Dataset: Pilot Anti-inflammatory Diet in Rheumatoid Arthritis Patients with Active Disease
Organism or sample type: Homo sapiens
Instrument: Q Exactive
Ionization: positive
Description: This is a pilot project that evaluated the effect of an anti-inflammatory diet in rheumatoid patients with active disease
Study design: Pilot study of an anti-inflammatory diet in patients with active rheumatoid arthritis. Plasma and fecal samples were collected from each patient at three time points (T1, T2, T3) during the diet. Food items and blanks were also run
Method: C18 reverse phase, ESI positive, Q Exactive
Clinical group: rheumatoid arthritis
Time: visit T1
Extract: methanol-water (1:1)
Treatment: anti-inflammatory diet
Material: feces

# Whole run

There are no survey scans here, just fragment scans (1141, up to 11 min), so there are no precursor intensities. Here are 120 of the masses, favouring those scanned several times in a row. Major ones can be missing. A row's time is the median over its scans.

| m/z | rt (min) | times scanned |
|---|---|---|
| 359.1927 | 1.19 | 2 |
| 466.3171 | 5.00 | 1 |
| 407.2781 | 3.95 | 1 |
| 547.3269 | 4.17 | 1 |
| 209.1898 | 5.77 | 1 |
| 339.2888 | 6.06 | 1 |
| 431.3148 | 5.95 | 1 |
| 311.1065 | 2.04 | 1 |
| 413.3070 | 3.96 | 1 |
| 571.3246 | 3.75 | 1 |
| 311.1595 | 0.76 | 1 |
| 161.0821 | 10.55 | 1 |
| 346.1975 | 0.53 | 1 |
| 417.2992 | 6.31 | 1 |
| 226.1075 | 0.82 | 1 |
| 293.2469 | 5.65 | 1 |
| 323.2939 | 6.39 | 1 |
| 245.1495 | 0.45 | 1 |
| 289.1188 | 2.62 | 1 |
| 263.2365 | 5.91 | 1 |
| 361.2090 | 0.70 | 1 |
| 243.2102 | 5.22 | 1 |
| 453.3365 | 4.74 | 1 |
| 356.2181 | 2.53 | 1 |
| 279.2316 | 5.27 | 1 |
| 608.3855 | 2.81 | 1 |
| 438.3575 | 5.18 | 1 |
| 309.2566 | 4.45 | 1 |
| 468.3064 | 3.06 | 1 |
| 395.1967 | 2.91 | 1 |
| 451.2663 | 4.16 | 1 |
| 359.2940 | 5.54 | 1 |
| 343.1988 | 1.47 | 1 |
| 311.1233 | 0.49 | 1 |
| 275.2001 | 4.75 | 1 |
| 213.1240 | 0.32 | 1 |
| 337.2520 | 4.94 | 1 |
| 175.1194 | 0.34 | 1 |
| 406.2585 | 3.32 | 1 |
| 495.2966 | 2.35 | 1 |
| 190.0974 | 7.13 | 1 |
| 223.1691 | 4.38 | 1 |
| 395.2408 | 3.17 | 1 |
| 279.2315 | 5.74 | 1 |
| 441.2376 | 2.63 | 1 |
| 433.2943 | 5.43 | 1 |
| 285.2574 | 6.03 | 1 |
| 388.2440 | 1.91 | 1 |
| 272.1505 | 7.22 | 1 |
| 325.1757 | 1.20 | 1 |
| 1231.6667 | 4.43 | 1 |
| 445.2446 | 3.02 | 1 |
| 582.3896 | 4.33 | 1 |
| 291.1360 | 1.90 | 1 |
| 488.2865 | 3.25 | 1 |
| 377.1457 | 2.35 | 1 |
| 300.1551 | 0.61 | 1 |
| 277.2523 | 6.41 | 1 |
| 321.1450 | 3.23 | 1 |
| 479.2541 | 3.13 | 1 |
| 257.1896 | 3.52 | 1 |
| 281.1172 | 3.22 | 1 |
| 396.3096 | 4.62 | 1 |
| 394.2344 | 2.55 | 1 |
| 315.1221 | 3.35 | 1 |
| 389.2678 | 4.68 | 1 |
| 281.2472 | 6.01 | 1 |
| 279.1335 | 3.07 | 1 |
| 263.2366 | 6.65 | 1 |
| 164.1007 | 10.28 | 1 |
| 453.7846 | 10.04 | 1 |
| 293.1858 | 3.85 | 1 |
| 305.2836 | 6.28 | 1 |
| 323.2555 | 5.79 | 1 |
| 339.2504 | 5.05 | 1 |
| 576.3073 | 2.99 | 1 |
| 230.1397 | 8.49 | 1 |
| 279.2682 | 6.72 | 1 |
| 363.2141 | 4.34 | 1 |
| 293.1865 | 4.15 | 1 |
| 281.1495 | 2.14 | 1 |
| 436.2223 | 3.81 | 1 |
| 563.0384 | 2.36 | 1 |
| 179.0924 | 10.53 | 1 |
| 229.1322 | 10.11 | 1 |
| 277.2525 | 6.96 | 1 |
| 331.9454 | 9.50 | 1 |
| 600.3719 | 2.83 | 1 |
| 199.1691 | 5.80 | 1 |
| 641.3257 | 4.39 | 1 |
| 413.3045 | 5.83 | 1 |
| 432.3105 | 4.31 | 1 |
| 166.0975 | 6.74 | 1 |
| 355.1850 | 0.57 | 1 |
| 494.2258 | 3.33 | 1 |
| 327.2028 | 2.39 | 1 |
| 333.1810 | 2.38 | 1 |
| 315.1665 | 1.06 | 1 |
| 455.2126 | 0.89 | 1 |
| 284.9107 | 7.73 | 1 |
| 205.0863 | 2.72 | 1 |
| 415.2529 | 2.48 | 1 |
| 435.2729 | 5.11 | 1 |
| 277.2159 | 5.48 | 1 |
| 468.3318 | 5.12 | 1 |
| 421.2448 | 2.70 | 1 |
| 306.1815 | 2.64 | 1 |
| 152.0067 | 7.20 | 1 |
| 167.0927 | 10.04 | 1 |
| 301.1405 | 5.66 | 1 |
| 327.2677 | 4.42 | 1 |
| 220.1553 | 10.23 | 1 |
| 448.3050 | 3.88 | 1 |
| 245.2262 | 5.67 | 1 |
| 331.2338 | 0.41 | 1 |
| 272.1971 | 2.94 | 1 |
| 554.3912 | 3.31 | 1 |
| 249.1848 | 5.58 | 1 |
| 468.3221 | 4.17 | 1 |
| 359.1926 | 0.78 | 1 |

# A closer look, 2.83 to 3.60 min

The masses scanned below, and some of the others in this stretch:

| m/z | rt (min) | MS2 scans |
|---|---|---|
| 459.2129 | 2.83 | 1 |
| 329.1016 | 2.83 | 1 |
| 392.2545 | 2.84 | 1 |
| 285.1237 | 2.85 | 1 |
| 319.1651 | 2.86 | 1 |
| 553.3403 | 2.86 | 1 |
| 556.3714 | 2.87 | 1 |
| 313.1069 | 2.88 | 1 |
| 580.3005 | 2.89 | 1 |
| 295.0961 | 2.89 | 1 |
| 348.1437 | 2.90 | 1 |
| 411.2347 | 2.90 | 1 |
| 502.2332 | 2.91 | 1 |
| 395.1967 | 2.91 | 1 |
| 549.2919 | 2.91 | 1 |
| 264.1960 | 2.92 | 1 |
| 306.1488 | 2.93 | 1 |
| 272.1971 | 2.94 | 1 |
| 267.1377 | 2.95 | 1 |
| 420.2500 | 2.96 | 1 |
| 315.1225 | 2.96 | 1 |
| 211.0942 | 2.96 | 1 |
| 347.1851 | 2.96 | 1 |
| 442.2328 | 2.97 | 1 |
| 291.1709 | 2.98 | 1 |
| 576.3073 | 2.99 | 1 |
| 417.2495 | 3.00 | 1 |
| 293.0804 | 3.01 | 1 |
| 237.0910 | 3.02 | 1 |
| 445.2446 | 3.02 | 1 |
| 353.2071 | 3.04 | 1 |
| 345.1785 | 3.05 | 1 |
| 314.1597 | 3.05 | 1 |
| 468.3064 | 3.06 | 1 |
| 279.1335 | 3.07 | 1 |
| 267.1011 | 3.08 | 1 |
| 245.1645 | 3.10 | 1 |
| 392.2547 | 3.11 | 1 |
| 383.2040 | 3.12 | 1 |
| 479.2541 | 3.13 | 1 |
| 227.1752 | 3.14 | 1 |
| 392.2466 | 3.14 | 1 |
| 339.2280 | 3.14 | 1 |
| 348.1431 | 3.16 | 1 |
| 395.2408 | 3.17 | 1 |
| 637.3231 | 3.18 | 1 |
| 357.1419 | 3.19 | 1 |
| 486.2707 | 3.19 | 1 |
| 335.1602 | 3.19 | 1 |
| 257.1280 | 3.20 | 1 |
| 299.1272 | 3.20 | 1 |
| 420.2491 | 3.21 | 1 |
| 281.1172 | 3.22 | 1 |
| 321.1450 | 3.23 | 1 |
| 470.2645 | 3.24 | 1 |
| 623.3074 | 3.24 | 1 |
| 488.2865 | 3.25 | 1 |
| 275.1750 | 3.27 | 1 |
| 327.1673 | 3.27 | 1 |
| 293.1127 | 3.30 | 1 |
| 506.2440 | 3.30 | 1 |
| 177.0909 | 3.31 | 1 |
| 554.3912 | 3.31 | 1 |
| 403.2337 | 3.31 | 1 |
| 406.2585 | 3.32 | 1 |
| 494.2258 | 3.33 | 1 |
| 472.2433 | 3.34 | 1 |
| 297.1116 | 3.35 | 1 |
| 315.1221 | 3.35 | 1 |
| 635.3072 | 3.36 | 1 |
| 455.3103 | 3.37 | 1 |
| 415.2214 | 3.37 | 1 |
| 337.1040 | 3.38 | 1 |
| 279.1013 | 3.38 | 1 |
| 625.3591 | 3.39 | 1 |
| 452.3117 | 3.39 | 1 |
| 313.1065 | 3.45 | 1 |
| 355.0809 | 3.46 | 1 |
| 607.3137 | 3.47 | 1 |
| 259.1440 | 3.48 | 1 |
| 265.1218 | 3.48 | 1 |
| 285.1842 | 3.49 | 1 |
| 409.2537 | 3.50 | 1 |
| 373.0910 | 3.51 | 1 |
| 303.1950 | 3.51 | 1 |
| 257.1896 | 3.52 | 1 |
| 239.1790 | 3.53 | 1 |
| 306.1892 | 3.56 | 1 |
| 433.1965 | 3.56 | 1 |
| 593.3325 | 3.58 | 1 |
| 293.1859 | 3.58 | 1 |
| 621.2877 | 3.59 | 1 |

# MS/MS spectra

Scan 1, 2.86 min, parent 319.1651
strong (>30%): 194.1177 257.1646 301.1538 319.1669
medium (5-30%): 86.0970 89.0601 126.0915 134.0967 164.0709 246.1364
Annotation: Ion C17H23N2O4+, likely [M+H]+ of C17H22N2O4; structure open. (p = 0.77).
Chance of each structure for C17H22N2O4 [M+H]+: CCc1c(Cc2[nH]c(C(=O)O)c(C)c2CC)[nH]c(C(=O)O)c1C, p=0.21; CCc1c(Cc2[nH]c(C(=O)O)c(CC)c2C)[nH]c(C(=O)O)c1C, p=0.03; none of these, p=0.76
Peak formulas, by exact mass: m/z 86.0970 C5H12N+; m/z 126.0915 C7H12NO+ (C10H11NO3 lost); m/z 134.0967 C9H12N+ (C8H11NO4 lost); m/z 164.0709 C9H10NO2+ (C8H13NO2 lost); m/z 194.1177 C11H16NO2+ (C6H7NO2 lost); m/z 246.1364 C14H18N2O2+•; m/z 257.1646 C16H21N2O+ (CH2O3 lost); m/z 301.1538 C17H21N2O3+ (H2O lost); m/z 319.1669 C17H23N2O4+ precursor

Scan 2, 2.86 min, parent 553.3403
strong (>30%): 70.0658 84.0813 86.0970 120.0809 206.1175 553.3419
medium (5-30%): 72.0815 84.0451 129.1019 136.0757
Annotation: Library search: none. No formula scored well. Small ions: 136.0757 C8H10NO+, 120.0809 C8H10N+, 86.0970 C5H12N+, 84.0813 C5H10N+, 84.0451 C4H6NO+, 72.0815 C4H10N+, 70.0658 C4H8N+. Commonly read as 136.0757 (tyrosine immonium), 120.0809 (phenylalanine immonium), 86.0970 (leucine or isoleucine immonium), though other structures fit.

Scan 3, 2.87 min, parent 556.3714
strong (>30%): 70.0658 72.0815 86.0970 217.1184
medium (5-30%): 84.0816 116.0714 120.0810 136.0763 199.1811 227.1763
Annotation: Ion C27H50N5O7+, likely [M+H]+ of C27H49N5O7; structure open. (p = 0.89).
Peak formulas, by exact mass: m/z 70.0658 C4H8N+; m/z 72.0815 C4H10N+; m/z 84.0816 C5H10N+; m/z 86.0970 C5H12N+; m/z 116.0714 C5H10NO2+; m/z 120.0810 C8H10N+; m/z 136.0763 C8H10NO+; m/z 199.1811 C11H23N2O+; m/z 217.1184 C9H17N2O4+; m/z 227.1763 C12H23N2O2+

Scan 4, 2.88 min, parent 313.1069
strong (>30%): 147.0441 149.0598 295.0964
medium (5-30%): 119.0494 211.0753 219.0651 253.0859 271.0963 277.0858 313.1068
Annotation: Composition C18H17O5+; not identified further. (p = 1.00).
Peak formulas, by exact mass: m/z 119.0494 C8H7O+ (C10H10O4 lost); m/z 147.0441 C9H7O2+ (C9H10O3 lost); m/z 149.0598 C9H9O2+ (C9H8O3 lost); m/z 211.0753 C14H11O2+ (C4H6O3 lost); m/z 219.0651 C12H11O4+ (C6H6O lost); m/z 253.0859 C16H13O3+ (C2H4O2 lost); m/z 271.0963 C16H15O4+ (C2H2O lost); m/z 277.0858 C18H13O3+ (2 H2O lost); m/z 295.0964 C18H15O4+ (H2O lost); m/z 313.1068 C18H17O5+ precursor

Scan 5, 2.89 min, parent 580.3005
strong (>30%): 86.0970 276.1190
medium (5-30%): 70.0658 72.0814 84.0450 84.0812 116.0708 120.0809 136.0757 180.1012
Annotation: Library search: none. Ranked ion formulas (unconfirmed): C32H42N3O7+ 0.20. Small ions: 136.0757 C8H10NO+, 120.0809 C8H10N+, 116.0708 C5H10NO2+, 86.0970 C5H12N+, 84.0812 C5H10N+, 84.0450 C4H6NO+, 72.0814 C4H10N+, 70.0658 C4H8N+. Commonly read as 136.0757 (tyrosine immonium), 120.0809 (phenylalanine immonium), 86.0970 (leucine or isoleucine immonium), though other structures fit.

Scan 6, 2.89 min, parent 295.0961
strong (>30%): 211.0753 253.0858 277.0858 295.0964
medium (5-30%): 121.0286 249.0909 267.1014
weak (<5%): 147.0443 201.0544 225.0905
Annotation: Composition C18H15O4+; not identified further. (p = 1.00).
Peak formulas, by exact mass: m/z 121.0286 C7H5O2+ (C11H10O2 lost); m/z 147.0443 C9H7O2+ (C9H8O2 lost); m/z 211.0753 C14H11O2+ (C4H4O2 lost); m/z 249.0909 C17H13O2+ (CH2O2 lost); m/z 253.0858 C16H13O3+ (C2H2O lost); m/z 267.1014 C17H15O3+ (CO lost); m/z 277.0858 C18H13O3+ (H2O lost); m/z 295.0964 C18H15O4+ precursor

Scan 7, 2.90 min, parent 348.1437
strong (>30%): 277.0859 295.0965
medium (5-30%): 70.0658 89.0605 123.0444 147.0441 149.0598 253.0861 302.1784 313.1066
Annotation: Ion C18H22NO6+, likely [M+NH4]+ of C18H18O6; structure open. (p = 0.98).
Chance of each structure for C18H18O6 [M+NH4]+: O=C(O)c1ccc(O)cc1CCCCc1cc(O)ccc1C(=O)O, p=0.07; O=C(O)CCc1ccc(Oc2cc(CCC(=O)O)ccc2O)cc1, p=0.04; none of these, p=0.89
Peak formulas, by exact mass: m/z 89.0605 C4H9O2+; m/z 123.0444 C7H7O2+; m/z 147.0441 C9H7O2+; m/z 149.0598 C9H9O2+ (C9H13NO4 lost); m/z 253.0861 C16H13O3+; m/z 277.0859 C18H13O3+; m/z 295.0965 C18H15O4+ (2 H2O + NH3 lost); m/z 313.1066 C18H17O5+ (H2O + NH3 lost)

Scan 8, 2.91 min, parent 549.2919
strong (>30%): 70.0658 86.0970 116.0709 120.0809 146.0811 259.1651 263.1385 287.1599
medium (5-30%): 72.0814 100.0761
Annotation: Ion C27H41N4O8+, likely [M+H]+ of C27H40N4O8; structure open. (p = 0.72).
Peak formulas, by exact mass: m/z 70.0658 C4H8N+; m/z 72.0814 C4H10N+; m/z 86.0970 C5H12N+; m/z 100.0761 C5H10NO+; m/z 116.0709 C5H10NO2+; m/z 120.0809 C8H10N+; m/z 146.0811 C6H12NO3+; m/z 259.1651 C12H23N2O4+; m/z 263.1385 C14H19N2O3+; m/z 287.1599 C13H23N2O5+

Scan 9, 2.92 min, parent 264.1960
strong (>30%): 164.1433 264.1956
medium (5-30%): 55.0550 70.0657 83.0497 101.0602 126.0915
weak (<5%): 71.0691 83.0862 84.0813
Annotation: Best ion formula, uncertain: C16H26NO2+. (p = 0.74).
Peak formulas, by exact mass: m/z 55.0550 C4H7+; m/z 70.0657 C4H8N+ (C12H18O2 lost); m/z 83.0497 C5H7O+ (C11H19NO lost); m/z 83.0862 C6H11+ (C10H15NO2 lost); m/z 84.0813 C5H10N+ (C11H16O2 lost); m/z 101.0602 C5H9O2+ (C11H17N lost); m/z 126.0915 C7H12NO+ (C9H14O lost); m/z 164.1433 C11H18N+ (C5H8O2 lost); m/z 264.1956 C16H26NO2+ precursor

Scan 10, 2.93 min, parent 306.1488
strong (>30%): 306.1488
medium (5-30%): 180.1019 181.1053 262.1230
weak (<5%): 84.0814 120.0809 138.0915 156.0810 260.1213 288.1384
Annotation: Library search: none. No formula scored well. Losses from the precursor: H2O to 288.1384. Small ions: 156.0810 C11H10N+, 138.0915 C8H12NO+, 120.0809 C8H10N+, 84.0814 C5H10N+.

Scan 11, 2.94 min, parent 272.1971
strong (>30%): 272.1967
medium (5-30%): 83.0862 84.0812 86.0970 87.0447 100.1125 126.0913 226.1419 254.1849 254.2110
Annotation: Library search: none. No formula scored well. Small ions: 100.1125 C6H14N+, 87.0447 C4H7O2+, 86.0970 C5H12N+, 84.0812 C5H10N+, 83.0862 C6H11+. Commonly read as 86.0970 (leucine or isoleucine immonium), 84.0812 (lysine or pipecolate immonium), though other structures fit.

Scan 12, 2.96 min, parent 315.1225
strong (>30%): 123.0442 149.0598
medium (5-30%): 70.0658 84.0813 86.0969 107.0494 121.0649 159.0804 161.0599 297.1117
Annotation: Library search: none. No formula scored well. Losses from the precursor: H2O to 297.1117. Small ions: 123.0442 C7H7O2+, 121.0649 C8H9O+, 107.0494 C7H7O+, 86.0969 C5H12N+, 84.0813 C5H10N+, 70.0658 C4H8N+.

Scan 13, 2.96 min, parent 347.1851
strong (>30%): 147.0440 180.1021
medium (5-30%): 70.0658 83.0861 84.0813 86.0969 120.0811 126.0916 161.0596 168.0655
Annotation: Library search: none. No formula scored well. Small ions: 126.0916 C7H12NO+, 120.0811 C8H10N+, 86.0969 C5H12N+, 84.0813 C5H10N+, 83.0861 C6H11+, 70.0658 C4H8N+. Commonly read as 86.0969 (leucine or isoleucine immonium), 84.0813 (lysine or pipecolate immonium), 70.0658 (proline immonium), though other structures fit.

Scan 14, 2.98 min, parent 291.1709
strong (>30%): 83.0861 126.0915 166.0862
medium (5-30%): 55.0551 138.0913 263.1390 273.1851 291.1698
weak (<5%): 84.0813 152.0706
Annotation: Best ion formula, uncertain: C16H23N2O3+. (p = 0.68).
Peak formulas, by exact mass: m/z 55.0551 C4H7+; m/z 83.0861 C6H11+; m/z 84.0813 C5H10N+; m/z 126.0915 C7H12NO+ (C9H11NO2 lost); m/z 138.0913 C8H12NO+ (C8H11NO2 lost); m/z 152.0706 C8H10NO2+ (C8H13NO lost); m/z 166.0862 C9H12NO2+ (C7H11NO lost); m/z 263.1390 C14H19N2O3+ (C2H4 lost); m/z 291.1698 C16H23N2O3+ precursor

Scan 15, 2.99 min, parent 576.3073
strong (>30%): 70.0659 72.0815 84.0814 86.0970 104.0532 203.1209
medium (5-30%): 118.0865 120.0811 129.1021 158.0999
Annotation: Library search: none. No formula scored well. Small ions: 120.0811 C8H10N+, 118.0865 C5H12NO2+, 86.0970 C5H12N+, 84.0814 C5H10N+, 72.0815 C4H10N+, 70.0659 C4H8N+. Commonly read as 120.0811 (phenylalanine immonium), 86.0970 (leucine or isoleucine immonium), 84.0814 (lysine or pipecolate immonium), though other structures fit.

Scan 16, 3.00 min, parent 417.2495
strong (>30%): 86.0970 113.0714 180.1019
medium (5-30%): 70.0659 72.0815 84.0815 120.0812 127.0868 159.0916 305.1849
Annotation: Best ion formula, uncertain: C22H33N4O4+. (p = 0.55).
Chance of each structure for C22H32N4O4 [M+H]+: CCC(C)C(NC(=O)C(Cc1c[nH]c2ccccc12)NC(=O)C(N)C(C)C)C(=O)O, p=0.17; CCC(C)C(N)C(=O)NC(Cc1c[nH]c2ccccc12)C(=O)NC(C(=O)O)C(C)C, p=0.03; none of these, p=0.80
Peak formulas, by exact mass: m/z 70.0659 C4H8N+; m/z 72.0815 C4H10N+; m/z 84.0815 C5H10N+; m/z 86.0970 C5H12N+; m/z 113.0714 C5H9N2O+; m/z 120.0812 C8H10N+; m/z 127.0868 C6H11N2O+; m/z 159.0916 C10H11N2+; m/z 180.1019 C10H14NO2+

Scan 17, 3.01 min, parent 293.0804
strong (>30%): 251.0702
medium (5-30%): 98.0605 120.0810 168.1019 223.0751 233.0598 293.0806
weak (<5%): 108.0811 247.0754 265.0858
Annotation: Ion C18H13O4+, likely [M+H]+ of C18H12O4; structure open. (p = 0.80).
Peak formulas, by exact mass: m/z 223.0751 C15H11O2+ (C3H2O2 lost); m/z 233.0598 C16H9O2+ (C2H4O2 lost); m/z 247.0754 C17H11O2+ (CH2O2 lost); m/z 251.0702 C16H11O3+ (C2H2O lost); m/z 293.0806 C18H13O4+ precursor

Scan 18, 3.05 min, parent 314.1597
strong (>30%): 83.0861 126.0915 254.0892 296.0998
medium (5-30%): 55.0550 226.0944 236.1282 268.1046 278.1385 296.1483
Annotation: Best ion formula, uncertain: C15H24NO6+. Another ion of the same compound would help confirm this.

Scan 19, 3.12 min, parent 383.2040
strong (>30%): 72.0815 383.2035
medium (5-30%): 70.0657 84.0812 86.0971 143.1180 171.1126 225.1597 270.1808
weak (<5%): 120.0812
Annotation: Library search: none. Ranked ion formulas (unconfirmed): C16H27N6O5+ 0.15. Small ions: 143.1180 C7H15N2O+, 120.0812 C8H10N+, 86.0971 C5H12N+, 84.0812 C5H10N+, 72.0815 C4H10N+, 70.0657 C4H8N+. Commonly read as 86.0971 (leucine or isoleucine immonium), 84.0812 (lysine or pipecolate immonium), 70.0657 (proline immonium), though other structures fit.

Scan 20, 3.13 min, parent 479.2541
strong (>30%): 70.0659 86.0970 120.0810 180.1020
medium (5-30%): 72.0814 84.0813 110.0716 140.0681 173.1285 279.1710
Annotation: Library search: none. No formula scored well. Small ions: 120.0810 C8H10N+, 110.0716 C5H8N3+, 86.0970 C5H12N+, 84.0813 C5H10N+, 72.0814 C4H10N+, 70.0659 C4H8N+. Commonly read as 120.0810 (phenylalanine immonium), 86.0970 (leucine or isoleucine immonium), 84.0813 (lysine or pipecolate immonium), though other structures fit.

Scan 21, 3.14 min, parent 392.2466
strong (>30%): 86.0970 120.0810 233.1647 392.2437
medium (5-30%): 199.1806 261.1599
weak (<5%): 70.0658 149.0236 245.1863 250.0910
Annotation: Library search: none. No formula scored well. Small ions: 120.0810 C8H10N+, 86.0970 C5H12N+. Commonly read as 120.0810 (phenylalanine immonium), 86.0970 (leucine or isoleucine immonium), though other structures fit.

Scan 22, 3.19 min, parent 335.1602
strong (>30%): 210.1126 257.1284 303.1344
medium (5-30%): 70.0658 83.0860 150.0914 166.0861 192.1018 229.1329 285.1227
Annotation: Ion C17H23N2O5+, likely [M+H]+ of C17H22N2O5; structure open. This scan alone may not settle the call. (p = 0.74).
Peak formulas, by exact mass: m/z 70.0658 C4H8N+; m/z 83.0860 C6H11+; m/z 150.0914 C9H12NO+ (C8H11NO4 lost); m/z 166.0861 C9H12NO2+ (C8H11NO3 lost); m/z 192.1018 C11H14NO2+ (C6H9NO3 lost); m/z 210.1126 C11H16NO3+ (C6H7NO2 lost); m/z 229.1329 C14H17N2O+ (C3H6O4 lost); m/z 257.1284 C15H17N2O2+ (C2H6O3 lost); m/z 285.1227 C16H17N2O3+; m/z 303.1344 C16H19N2O4+ (CH4O lost)

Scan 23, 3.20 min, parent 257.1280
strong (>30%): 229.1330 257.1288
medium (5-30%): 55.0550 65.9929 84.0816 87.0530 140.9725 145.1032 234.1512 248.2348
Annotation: Best ion formula, uncertain: C15H17N2O2+. (p = 0.71).
Peak formulas, by exact mass: m/z 55.0550 C4H7+; m/z 84.0816 C5H10N+ (C10H7NO2 lost); m/z 229.1330 C14H17N2O+ (CO lost); m/z 257.1288 C15H17N2O2+ precursor

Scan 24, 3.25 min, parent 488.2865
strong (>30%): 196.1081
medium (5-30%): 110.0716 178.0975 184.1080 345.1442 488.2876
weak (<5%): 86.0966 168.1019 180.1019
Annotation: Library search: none. Ranked ion formulas (unconfirmed): C25H38N5O5+ 0.24. Small ions: 110.0716 C5H8N3+.

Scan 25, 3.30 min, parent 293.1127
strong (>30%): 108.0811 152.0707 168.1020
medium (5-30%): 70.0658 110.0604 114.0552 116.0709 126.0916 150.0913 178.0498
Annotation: Ion C14H17N2O5+, likely [M+H]+ of C14H16N2O5; structure open. (p = 0.80).
Peak formulas, by exact mass: m/z 70.0658 C4H8N+; m/z 108.0811 C7H10N+ (C7H7NO5 lost); m/z 110.0604 C6H8NO+ (C8H9NO4 lost); m/z 114.0552 C5H8NO2+ (C9H9NO3 lost); m/z 116.0709 C5H10NO2+ (C9H7NO3 lost); m/z 126.0916 C7H12NO+ (C7H5NO4 lost); m/z 150.0913 C9H12NO+ (C5H5NO4 lost); m/z 152.0707 C8H10NO2+ (C6H7NO3 lost); m/z 168.1020 C9H14NO2+ (C5H3NO3 lost); m/z 178.0498 C9H8NO3+ (C5H9NO2 lost)

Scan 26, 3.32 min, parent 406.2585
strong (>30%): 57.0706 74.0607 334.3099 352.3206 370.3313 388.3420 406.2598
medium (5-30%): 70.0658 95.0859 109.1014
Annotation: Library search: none. No formula scored well. Small ions: 109.1014 C8H13+, 95.0859 C7H11+, 74.0607 C3H8NO+, 70.0658 C4H8N+, 57.0706 C4H9+. Commonly read as 70.0658 (proline immonium), though other structures fit.

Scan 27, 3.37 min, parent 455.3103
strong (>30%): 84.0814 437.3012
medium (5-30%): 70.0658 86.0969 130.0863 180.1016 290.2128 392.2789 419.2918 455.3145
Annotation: Composition C24H43N2O6+; not identified further. (p = 0.99).
Peak formulas, by exact mass: m/z 70.0658 C4H8N+; m/z 84.0814 C5H10N+; m/z 86.0969 C5H12N+; m/z 130.0863 C6H12NO2+; m/z 180.1016 C10H14NO2+; m/z 290.2128 C18H28NO2+ (C6H15NO4 lost); m/z 392.2789 C23H38NO4+ (CH5NO2 lost); m/z 419.2918 C24H39N2O4+ (2 H2O lost); m/z 437.3012 C24H41N2O5+ (H2O lost); m/z 455.3145 C24H43N2O6+ precursor

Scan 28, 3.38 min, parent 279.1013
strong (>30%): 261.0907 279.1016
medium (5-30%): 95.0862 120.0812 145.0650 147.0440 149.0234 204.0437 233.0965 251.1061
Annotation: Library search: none. No formula scored well. Losses from the precursor: H2O to 261.0907, CO to 251.1061, CH2O2 to 233.0965. Small ions: 120.0812 C8H10N+, 95.0862 C7H11+. Commonly read as 120.0812 (phenylalanine immonium), though other structures fit.

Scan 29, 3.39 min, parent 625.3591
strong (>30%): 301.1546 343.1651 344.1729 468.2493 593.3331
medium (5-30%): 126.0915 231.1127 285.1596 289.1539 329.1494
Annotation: Ion C34H49N4O7+, likely [M+H]+ of C34H48N4O7; structure open. (p = 0.98).
Peak formulas, by exact mass: m/z 126.0915 C7H12NO+; m/z 231.1127 C13H15N2O2+; m/z 285.1596 C17H21N2O2+; m/z 289.1539 C16H21N2O3+; m/z 301.1546 C17H21N2O3+; m/z 329.1494 C18H21N2O4+; m/z 343.1651 C19H23N2O4+; m/z 344.1729 C19H24N2O4+•; m/z 468.2493 C26H34N3O5+ (C8H15NO2 lost); m/z 593.3331 C33H45N4O6+ (CH4O lost)

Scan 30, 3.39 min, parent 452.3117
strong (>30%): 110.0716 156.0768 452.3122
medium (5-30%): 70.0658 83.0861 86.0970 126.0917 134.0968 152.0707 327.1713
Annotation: Ion C24H42N3O5+, likely [M+H]+ of C24H41N3O5; structure open. (p = 0.88). Class: Carboxylic acids and derivatives.
Chance of each structure for C24H41N3O5 [M+H]+: O=C(O)CCCCCCCCCCCCCCCCC(=O)NC(Cc1cnc[nH]1)C(=O)O (in silico), p=0.09; O=C(CCCCCCCC1OC1CCCCCCCCO)NC(Cc1cnc[nH]1)C(=O)O (in silico), p=0.07; none of these, p=0.84
Peak formulas, by exact mass: m/z 70.0658 C4H8N+; m/z 83.0861 C6H11+; m/z 86.0970 C5H12N+; m/z 110.0716 C5H8N3+; m/z 126.0917 C7H12NO+; m/z 134.0968 C9H12N+; m/z 152.0707 C8H10NO2+; m/z 156.0768 C6H10N3O2+; m/z 452.3122 C24H42N3O5+ precursor

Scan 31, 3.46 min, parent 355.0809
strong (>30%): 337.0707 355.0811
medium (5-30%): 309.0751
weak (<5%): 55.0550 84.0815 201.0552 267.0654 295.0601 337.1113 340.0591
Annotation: Ion C19H15O7+, likely [M+H]+ of C19H14O7; structure open. (p = 0.76).
Peak formulas, by exact mass: m/z 55.0550 C4H7+; m/z 201.0552 C12H9O3+ (C7H6O4 lost); m/z 267.0654 C16H11O4+ (C3H4O3 lost); m/z 295.0601 C17H11O5+ (C2H4O2 lost); m/z 309.0751 C18H13O5+ (CH2O2 lost); m/z 337.0707 C19H13O6+ (H2O lost); m/z 355.0811 C19H15O7+ precursor

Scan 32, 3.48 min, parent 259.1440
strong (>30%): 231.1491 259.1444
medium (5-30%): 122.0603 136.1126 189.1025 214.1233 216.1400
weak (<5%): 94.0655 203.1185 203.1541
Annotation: Composition C15H19N2O2+; not identified further. (p = 1.00).
Peak formulas, by exact mass: m/z 94.0655 C6H8N+ (C9H11NO2 lost); m/z 122.0603 C7H8NO+ (C8H11NO lost); m/z 136.1126 C9H14N+ (C6H5NO2 lost); m/z 189.1025 C11H13N2O+ (C4H6O lost); m/z 203.1185 C12H15N2O+ (C3H4O lost); m/z 214.1233 C14H16NO+ (CH3NO lost); m/z 231.1491 C14H19N2O+ (CO lost); m/z 259.1444 C15H19N2O2+ precursor

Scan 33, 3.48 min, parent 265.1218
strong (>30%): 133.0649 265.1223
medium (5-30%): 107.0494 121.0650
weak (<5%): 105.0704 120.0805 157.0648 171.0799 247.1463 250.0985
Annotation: Composition C18H17O2+; not identified further. (p = 1.00).
Peak formulas, by exact mass: m/z 107.0494 C7H7O+ (C11H10O lost); m/z 121.0650 C8H9O+ (C10H8O lost); m/z 133.0649 C9H9O+ (C9H8O lost); m/z 157.0648 C11H9O+ (C7H8O lost); m/z 171.0799 C12H11O+ (C6H6O lost); m/z 265.1223 C18H17O2+ precursor

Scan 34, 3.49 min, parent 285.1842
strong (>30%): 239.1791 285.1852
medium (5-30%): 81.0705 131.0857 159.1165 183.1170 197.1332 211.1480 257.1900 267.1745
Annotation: Composition C19H25O2+; not identified further. (p = 1.00).
Peak formulas, by exact mass: m/z 81.0705 C6H9+; m/z 131.0857 C10H11+ (C9H14O2 lost); m/z 159.1165 C12H15+ (C7H10O2 lost); m/z 183.1170 C14H15+ (C5H10O2 lost); m/z 197.1332 C15H17+ (C4H8O2 lost); m/z 211.1480 C16H19+ (C3H6O2 lost); m/z 239.1791 C18H23+ (CH2O2 lost); m/z 257.1900 C18H25O+ (CO lost); m/z 267.1745 C19H23O+ (H2O lost); m/z 285.1852 C19H25O2+ precursor

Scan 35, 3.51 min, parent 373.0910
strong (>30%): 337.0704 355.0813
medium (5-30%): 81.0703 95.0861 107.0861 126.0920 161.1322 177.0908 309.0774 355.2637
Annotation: Ion C19H17O8+, likely [M+H]+ of C19H16O8; structure open. (p = 0.86).
Peak formulas, by exact mass: m/z 81.0703 C6H9+; m/z 95.0861 C7H11+; m/z 107.0861 C8H11+; m/z 177.0908 C11H13O2+ (C8H4O6 lost); m/z 309.0774 C18H13O5+ (CH2O2 + H2O lost); m/z 337.0704 C19H13O6+ (2 H2O lost); m/z 355.0813 C19H15O7+ (H2O lost)

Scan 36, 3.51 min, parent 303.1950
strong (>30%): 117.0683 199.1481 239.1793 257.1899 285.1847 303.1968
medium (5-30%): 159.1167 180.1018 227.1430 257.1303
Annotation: Composition C19H27O3+; not identified further. (p = 1.00).
Peak formulas, by exact mass: m/z 159.1167 C12H15+ (C7H12O3 lost); m/z 199.1481 C15H19+ (C4H8O3 lost); m/z 227.1430 C16H19O+ (C3H8O2 lost); m/z 239.1793 C18H23+ (CH2O2 + H2O lost); m/z 257.1899 C18H25O+ (CH2O2 lost); m/z 285.1847 C19H25O2+ (H2O lost); m/z 303.1968 C19H27O3+ precursor

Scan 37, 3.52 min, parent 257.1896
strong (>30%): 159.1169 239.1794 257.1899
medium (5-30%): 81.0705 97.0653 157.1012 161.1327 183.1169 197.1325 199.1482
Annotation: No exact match. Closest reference: Dehydroepiandrosterone, CC12CCC3C(CC=C4CC(O)CCC43C)C1CCC2=O ([M+H-H2O]+ 271.2056), shifted by -14.0157 (-CH2). Ion formula C18H25O+. The formula is firmer than the structure.
Peak formulas, by exact mass: m/z 81.0705 C6H9+ (C12H16O lost); m/z 97.0653 C6H9O+ (C12H16 lost); m/z 157.1012 C12H13+ (C6H12O lost); m/z 159.1169 C12H15+ (C6H10O lost); m/z 161.1327 C12H17+ (C6H8O lost); m/z 183.1169 C14H15+ (C4H10O lost); m/z 197.1325 C15H17+ (C3H8O lost); m/z 199.1482 C15H19+ (C3H6O lost); m/z 239.1794 C18H23+ (H2O lost); m/z 257.1899 C18H25O+ precursor

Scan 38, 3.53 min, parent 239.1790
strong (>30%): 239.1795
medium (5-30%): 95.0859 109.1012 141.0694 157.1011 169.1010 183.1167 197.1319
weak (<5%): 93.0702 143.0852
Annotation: Composition C18H23+; not identified further. (p = 1.00).
Peak formulas, by exact mass: m/z 93.0702 C7H9+ (C11H14 lost); m/z 95.0859 C7H11+ (C11H12 lost); m/z 109.1012 C8H13+ (C10H10 lost); m/z 141.0694 C11H9+ (C7H14 lost); m/z 143.0852 C11H11+ (C7H12 lost); m/z 157.1011 C12H13+ (C6H10 lost); m/z 169.1010 C13H13+ (C5H10 lost); m/z 183.1167 C14H15+ (C4H8 lost); m/z 197.1319 C15H17+ (C3H6 lost); m/z 239.1795 C18H23+ precursor

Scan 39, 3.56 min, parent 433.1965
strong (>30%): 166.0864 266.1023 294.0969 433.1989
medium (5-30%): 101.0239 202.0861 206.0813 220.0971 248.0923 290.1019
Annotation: Composition C22H29N2O7+; not identified further. (p = 0.98).
Peak formulas, by exact mass: m/z 101.0239 C4H5O3+; m/z 166.0864 C9H12NO2+; m/z 202.0861 C12H12NO2+; m/z 206.0813 C11H12NO3+; m/z 220.0971 C12H14NO3+; m/z 248.0923 C13H14NO4+ (C9H15NO3 lost); m/z 266.1023 C13H16NO5+ (C9H13NO2 lost); m/z 290.1019 C15H16NO5+ (C7H13NO2 lost); m/z 294.0969 C14H16NO6+ (C8H13NO lost); m/z 433.1989 C22H29N2O7+ precursor

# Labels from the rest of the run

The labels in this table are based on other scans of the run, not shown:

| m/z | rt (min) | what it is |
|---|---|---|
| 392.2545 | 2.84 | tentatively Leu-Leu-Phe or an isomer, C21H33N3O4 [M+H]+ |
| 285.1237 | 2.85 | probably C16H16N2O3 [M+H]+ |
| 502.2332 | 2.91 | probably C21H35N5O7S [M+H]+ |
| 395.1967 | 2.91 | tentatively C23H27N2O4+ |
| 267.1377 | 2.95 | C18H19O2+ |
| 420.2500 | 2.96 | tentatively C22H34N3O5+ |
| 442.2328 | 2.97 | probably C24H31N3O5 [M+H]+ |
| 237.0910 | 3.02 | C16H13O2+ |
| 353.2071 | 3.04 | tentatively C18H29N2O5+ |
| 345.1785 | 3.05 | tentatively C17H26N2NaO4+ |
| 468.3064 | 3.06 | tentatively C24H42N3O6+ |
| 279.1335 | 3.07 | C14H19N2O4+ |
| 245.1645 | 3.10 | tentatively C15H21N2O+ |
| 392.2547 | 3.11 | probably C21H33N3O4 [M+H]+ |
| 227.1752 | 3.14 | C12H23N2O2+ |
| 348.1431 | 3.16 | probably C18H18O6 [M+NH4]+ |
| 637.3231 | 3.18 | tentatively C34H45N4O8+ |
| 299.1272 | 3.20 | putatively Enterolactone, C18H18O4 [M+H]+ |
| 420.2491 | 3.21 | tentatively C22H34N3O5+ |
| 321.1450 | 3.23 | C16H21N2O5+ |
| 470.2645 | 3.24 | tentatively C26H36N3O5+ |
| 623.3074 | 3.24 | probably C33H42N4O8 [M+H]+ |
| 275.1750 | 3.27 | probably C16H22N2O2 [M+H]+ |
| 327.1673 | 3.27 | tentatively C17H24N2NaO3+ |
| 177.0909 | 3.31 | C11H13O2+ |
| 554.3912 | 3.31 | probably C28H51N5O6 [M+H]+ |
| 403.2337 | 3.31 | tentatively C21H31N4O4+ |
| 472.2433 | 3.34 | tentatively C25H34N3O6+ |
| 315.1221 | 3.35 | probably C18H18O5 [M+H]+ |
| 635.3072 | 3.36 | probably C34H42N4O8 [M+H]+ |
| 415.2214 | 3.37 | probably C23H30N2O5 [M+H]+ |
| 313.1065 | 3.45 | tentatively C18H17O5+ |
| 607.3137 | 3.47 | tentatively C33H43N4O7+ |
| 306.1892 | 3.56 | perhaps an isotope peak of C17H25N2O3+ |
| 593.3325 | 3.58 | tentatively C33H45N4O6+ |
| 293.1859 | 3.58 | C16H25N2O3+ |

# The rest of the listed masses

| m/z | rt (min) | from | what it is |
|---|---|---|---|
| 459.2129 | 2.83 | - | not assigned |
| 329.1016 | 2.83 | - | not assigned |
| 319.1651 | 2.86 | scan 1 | probably C17H22N2O4 [M+H]+ |
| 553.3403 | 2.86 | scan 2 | not assigned |
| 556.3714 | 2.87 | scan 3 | probably C27H49N5O7 [M+H]+ |
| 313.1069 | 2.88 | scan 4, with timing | probably [M+H-H2O]+ of the molecule that gives 348.1437 (C18H18O6) |
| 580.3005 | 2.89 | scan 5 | not assigned |
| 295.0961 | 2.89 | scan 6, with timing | probably [M+H-2H2O]+ of the molecule that gives 348.1437 (C18H18O6) |
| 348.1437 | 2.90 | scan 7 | probably C18H18O6 [M+NH4]+ |
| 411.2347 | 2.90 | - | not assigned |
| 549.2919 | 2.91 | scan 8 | probably C27H40N4O8 [M+H]+ |
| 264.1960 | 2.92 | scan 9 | tentatively C16H26NO2+ |
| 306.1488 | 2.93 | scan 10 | not assigned |
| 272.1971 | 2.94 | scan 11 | not assigned |
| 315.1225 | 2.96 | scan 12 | not assigned |
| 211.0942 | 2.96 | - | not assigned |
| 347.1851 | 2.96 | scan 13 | not assigned |
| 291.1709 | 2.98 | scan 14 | tentatively C16H23N2O3+ |
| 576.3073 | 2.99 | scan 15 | not assigned |
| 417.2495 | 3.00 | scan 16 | tentatively C22H33N4O4+ |
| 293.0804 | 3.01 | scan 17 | probably C18H12O4 [M+H]+ |
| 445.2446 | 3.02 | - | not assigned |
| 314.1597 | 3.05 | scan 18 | tentatively C15H24NO6+ |
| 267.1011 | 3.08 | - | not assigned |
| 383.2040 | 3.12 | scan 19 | not assigned |
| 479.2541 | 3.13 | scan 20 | not assigned |
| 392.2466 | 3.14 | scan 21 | not assigned |
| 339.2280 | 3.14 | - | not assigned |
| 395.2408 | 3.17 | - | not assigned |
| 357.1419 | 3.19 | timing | probably [M+Na]+ of the molecule that gives 335.1602 (C17H22N2O5) |
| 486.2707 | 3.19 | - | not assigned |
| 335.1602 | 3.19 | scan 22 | probably C17H22N2O5 [M+H]+ |
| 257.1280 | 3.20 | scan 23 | tentatively C15H17N2O2+ |
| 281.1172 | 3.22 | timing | probably [M+H-H2O]+ of the molecule that gives 299.1272 (putatively Enterolactone) |
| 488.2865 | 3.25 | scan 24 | not assigned |
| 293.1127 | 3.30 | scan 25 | probably C14H16N2O5 [M+H]+ |
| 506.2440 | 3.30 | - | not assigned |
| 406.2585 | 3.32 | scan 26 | not assigned |
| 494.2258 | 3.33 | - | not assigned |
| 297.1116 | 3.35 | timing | probably [M+H-H2O]+ of the molecule that gives 315.1221 (C18H18O5) |
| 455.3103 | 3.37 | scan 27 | C24H43N2O6+ |
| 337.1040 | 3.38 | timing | probably [M+Na]+ of the molecule that gives 315.1221 (C18H18O5) |
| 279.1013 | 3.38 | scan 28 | not assigned |
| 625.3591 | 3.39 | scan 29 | probably C34H48N4O7 [M+H]+ |
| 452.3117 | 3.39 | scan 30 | probably C24H41N3O5 [M+H]+ |
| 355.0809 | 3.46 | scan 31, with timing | probably [M+H-H2O]+ of the molecule that gives 373.0910 (C19H16O8) |
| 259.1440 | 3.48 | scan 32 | C15H19N2O2+ |
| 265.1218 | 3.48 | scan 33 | C18H17O2+ |
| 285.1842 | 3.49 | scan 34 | C19H25O2+ |
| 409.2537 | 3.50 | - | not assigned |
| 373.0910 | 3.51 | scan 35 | probably C19H16O8 [M+H]+ |
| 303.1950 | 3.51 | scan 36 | C19H27O3+ |
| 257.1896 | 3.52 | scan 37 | C18H25O+ |
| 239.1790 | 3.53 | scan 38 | C18H23+ |
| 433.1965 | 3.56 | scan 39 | C22H29N2O7+ |
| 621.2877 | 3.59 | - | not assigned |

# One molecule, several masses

- At 2.90 min, 3 masses probably come from one molecule, C18H18O6: 348.1437 [M+NH4]+, 313.1069 [M+H-H2O]+ and 295.0961 [M+H-2H2O]+.
- At 3.19 min, 2 masses probably come from one molecule, C17H22N2O5: 335.1602 [M+H]+ and 357.1419 [M+Na]+.
- At 3.20 min, 2 masses probably come from one molecule, putatively Enterolactone (C18H18O4): 299.1272 [M+H]+ and 281.1172 [M+H-H2O]+.
- At 3.35 min, 3 masses probably come from one molecule, C18H18O5: 315.1221 [M+H]+, 337.1040 [M+Na]+ and 297.1116 [M+H-H2O]+.
- At 3.51 min, 2 masses probably come from one molecule, C19H16O8: 373.0910 [M+H]+ and 355.0809 [M+H-H2O]+.